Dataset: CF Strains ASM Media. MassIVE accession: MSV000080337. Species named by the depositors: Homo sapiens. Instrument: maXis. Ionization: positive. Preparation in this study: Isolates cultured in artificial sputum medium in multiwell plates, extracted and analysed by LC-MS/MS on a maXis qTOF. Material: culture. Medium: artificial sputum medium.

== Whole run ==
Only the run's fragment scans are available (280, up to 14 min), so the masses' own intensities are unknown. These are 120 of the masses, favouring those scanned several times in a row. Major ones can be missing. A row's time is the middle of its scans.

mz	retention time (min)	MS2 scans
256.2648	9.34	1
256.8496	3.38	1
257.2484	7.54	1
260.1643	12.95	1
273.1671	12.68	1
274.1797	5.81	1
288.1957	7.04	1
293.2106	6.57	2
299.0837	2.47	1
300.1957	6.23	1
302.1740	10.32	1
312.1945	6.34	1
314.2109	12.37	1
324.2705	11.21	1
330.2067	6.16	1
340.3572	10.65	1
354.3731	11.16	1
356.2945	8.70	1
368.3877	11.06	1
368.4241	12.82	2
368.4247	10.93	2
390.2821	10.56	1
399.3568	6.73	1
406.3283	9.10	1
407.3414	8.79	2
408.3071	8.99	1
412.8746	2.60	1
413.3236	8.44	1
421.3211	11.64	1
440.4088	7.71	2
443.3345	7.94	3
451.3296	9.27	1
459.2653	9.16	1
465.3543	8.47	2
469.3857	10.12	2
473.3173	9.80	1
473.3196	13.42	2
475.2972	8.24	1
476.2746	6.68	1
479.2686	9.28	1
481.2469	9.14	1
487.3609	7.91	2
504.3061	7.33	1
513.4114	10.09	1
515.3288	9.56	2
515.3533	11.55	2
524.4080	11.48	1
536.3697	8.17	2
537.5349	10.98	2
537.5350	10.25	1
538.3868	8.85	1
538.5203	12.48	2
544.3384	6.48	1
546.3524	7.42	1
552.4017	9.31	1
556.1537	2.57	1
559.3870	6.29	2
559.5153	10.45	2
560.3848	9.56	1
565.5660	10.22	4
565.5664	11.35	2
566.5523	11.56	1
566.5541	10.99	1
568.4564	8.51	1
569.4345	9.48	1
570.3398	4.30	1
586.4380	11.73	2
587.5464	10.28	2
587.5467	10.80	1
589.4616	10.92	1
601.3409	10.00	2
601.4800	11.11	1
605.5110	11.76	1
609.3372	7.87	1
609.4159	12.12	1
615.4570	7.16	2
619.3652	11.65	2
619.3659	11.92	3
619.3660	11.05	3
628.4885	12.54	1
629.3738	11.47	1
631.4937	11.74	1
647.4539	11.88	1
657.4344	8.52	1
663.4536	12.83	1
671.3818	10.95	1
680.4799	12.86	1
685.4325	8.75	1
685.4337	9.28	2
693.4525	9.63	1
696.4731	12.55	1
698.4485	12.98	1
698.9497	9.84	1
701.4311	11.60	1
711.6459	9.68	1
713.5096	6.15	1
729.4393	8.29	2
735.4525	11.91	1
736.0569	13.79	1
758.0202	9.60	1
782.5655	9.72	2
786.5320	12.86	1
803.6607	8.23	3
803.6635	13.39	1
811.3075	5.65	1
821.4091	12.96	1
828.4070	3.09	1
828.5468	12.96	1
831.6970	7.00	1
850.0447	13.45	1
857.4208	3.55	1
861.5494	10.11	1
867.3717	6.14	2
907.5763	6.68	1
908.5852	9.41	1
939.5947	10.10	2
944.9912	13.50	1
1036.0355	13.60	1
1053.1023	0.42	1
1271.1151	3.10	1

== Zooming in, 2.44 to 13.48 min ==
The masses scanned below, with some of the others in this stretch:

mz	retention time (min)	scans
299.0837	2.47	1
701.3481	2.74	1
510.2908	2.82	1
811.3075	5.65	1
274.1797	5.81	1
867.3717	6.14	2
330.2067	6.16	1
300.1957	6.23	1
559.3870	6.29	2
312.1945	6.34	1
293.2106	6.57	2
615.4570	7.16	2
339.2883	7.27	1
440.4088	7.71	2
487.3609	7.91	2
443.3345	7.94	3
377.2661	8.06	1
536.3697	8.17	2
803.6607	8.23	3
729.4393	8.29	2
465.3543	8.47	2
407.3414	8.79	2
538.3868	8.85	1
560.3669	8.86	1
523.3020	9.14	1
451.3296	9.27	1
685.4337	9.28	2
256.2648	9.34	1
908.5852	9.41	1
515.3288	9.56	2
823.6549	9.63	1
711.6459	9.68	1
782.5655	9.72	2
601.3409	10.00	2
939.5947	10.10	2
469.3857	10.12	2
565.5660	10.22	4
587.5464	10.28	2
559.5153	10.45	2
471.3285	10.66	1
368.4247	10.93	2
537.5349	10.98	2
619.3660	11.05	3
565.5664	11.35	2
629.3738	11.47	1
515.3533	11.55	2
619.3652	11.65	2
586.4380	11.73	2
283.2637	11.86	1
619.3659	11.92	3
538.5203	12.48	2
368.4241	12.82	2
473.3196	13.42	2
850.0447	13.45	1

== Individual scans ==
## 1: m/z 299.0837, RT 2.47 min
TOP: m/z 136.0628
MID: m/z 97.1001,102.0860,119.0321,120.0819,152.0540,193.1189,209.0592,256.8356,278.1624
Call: Low-mass fragments fit 120.0819 C8H10N+, 97.1001 C7H13+.

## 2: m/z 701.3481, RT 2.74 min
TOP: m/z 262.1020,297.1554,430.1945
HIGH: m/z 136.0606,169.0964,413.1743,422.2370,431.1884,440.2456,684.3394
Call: Unknown.

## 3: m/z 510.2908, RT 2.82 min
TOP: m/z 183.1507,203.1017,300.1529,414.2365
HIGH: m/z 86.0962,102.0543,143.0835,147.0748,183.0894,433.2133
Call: Low-mass fragments fit 102.0543 C4H8NO2+, 86.0962 C5H12N+.

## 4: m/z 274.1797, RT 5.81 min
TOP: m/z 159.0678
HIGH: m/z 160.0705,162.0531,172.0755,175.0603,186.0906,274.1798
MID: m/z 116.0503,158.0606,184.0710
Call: Ion C17H24NO2+, likely [M+H]+ of C17H23NO2; structure open. Class: Quinolines and derivatives.
Fragment ions:
116.0503 C8H6N+
158.0606 C10H8NO+
172.0755 C11H10NO+
186.0906 C12H12NO+ loss of C5H12O
274.1798 C17H24NO2+ (precursor)

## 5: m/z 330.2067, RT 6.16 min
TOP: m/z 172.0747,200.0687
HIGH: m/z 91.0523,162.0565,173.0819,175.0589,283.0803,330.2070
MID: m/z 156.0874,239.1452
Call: Ion formula probably C20H28NO3+.

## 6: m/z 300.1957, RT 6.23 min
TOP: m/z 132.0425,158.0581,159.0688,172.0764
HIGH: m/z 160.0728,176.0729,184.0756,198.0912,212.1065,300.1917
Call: Tentatively CCCCCCC=CCc1c(C)c(O)c2ccccc2[n+]1[O-] or a related isomer (C19H25NO2, [M+H]+). Much of the strong signal is not assigned to this ion.

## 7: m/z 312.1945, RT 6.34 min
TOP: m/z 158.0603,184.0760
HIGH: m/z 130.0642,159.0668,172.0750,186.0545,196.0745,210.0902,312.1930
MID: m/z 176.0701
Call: Candidate ion formulas, none certain: C20H26NO2+, score 0.56. Top candidate: [M+H]+ of C20H25NO2. If C20H26NO2+: fragment formulas: 210.0902 C14H12NO+, 196.0745 C13H10NO+, 186.0545 C11H8NO2+, 184.0760 C12H10NO+, 176.0701 C10H10NO2+, 172.0750 C11H10NO+, 158.0603 C10H8NO+, 130.0642 C9H8N+. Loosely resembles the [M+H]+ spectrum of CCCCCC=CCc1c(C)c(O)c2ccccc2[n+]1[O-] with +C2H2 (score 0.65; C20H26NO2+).

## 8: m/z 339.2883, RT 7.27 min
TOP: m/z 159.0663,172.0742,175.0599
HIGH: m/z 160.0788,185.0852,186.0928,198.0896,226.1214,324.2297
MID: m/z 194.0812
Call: Unknown.

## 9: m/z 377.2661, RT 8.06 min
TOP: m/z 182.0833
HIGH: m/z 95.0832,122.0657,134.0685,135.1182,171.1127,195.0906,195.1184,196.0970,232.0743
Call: Ion formula probably C23H37O4+. This scan alone may not settle the call. Much of the strong signal is not assigned to this ion.

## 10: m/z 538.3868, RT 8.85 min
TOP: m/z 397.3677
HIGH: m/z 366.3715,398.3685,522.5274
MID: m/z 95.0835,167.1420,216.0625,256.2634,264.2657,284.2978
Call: Lipid: LPE 22:0 (C27H56NO7P, [M+H]+).
Fragment ions:
167.1420 C11H19O+
216.0625 C5H15NO6P+
256.2634 C16H34NO+
366.3715 C24H48NO+
397.3677 C25H49O3+

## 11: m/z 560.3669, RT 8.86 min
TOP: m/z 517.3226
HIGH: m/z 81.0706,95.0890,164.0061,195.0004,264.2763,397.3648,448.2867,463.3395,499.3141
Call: Elutes with scan 10, and together they fit one molecule, C27H56NO7P, as [M+H]+ there and [M+Na]+ here. Tentatively the lipid LPE 22:0 (C27H56NO7P, [M+Na]+).

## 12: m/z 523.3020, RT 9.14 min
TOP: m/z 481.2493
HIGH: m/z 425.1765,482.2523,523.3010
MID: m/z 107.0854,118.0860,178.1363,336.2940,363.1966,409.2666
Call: Low-mass fragments fit 118.0860 C5H12NO2+, 107.0854 C8H11+.

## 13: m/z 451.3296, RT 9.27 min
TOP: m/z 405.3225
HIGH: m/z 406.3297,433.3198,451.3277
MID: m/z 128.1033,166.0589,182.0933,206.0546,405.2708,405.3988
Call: Precursor loses H2O to 433.3198, CH2O2 to 405.3225. Candidate ion formulas, none certain: C24H43N4O4+, score 0.10.

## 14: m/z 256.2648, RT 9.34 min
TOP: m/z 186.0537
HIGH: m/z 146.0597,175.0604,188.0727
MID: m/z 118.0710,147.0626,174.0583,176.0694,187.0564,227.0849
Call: Ion formula probably C16H34NO+. May be an in-source fragment. Much of the strong signal is not assigned to this ion.

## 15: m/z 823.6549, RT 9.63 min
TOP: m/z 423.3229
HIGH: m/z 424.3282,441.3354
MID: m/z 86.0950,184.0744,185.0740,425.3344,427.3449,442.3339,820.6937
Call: Ion formula probably C54H88NaO4+.

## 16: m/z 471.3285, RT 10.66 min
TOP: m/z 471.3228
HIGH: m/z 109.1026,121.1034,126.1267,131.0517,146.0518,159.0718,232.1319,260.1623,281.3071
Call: Low-mass fragments fit 126.1267 C8H16N+, 109.1026 C8H13+.

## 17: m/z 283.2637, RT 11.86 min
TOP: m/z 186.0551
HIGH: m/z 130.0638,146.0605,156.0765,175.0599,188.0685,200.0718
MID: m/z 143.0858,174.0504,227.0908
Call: Ion formula probably C18H35O2+. Much of the strong signal is not assigned to this ion.

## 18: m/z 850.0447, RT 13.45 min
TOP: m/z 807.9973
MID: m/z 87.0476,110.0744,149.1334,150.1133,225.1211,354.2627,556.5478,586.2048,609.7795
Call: Precursor loses C3H6 to 807.9973. Low-mass fragments fit 149.1334 C11H17+.

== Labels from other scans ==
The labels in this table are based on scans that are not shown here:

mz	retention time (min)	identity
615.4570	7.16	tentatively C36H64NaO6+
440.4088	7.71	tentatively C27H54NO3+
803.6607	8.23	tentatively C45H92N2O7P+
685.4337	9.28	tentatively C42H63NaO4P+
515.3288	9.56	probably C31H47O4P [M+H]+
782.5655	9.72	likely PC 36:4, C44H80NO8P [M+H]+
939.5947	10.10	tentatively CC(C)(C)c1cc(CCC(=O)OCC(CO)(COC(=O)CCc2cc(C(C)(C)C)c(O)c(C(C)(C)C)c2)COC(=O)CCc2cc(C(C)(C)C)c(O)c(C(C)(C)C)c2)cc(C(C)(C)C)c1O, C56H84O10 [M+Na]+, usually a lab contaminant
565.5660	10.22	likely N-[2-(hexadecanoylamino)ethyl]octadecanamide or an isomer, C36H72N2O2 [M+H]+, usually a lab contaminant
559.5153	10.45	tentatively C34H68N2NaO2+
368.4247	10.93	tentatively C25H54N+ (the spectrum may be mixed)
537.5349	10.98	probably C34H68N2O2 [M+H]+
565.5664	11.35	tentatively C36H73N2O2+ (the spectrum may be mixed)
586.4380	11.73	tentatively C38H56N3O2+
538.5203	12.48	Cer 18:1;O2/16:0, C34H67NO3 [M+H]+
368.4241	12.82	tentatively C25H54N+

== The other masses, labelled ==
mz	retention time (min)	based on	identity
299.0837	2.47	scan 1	unlabelled
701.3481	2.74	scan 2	unlabelled
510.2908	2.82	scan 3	unlabelled
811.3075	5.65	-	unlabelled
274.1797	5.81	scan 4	probably C17H23NO2 [M+H]+
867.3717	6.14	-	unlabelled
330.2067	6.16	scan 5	tentatively C20H28NO3+
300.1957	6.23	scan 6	tentatively CCCCCCC=CCc1c(C)c(O)c2ccccc2[n+]1[O-] or an isomer, C19H25NO2 [M+H]+ (the spectrum may be mixed)
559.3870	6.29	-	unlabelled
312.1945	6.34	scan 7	unlabelled
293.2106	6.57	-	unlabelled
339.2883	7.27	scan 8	unlabelled
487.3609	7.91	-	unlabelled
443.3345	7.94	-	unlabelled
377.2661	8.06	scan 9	tentatively C23H37O4+ (the spectrum may be mixed)
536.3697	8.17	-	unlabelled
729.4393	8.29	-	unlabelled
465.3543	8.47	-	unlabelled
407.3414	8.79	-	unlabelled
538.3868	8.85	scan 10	LPE 22:0, C27H56NO7P [M+H]+
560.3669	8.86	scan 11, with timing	probably [M+Na]+ of the molecule that gives 538.3868 (LPE 22:0)
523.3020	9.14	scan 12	unlabelled
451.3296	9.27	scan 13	unlabelled
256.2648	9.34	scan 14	tentatively C16H34NO+ (the spectrum may be mixed)
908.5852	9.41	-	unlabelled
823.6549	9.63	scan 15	tentatively C54H88NaO4+
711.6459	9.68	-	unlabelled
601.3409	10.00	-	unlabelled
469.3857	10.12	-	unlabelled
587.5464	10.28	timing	probably [M+Na]+ of the molecule that gives 565.5660 (likely N-[2-(hexadecanoylamino)ethyl]octadecanamide or an isomer), usually a lab contaminant
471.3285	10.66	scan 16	unlabelled
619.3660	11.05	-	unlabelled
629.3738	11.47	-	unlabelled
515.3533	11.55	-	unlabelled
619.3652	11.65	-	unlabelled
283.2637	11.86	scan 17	tentatively C18H35O2+ (the spectrum may be mixed)
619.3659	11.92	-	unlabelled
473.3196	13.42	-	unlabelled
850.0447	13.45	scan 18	unlabelled

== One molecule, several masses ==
- At 8.85 min, 2 masses probably come from one molecule, LPE 22:0 (C27H56NO7P): 538.3868 [M+H]+ and 560.3669 [M+Na]+.
- At 10.22 min, 2 masses probably come from one molecule, likely N-[2-(hexadecanoylamino)ethyl]octadecanamide or an isomer (C36H72N2O2), usually a lab contaminant: 565.5660 [M+H]+ and 587.5464 [M+Na]+.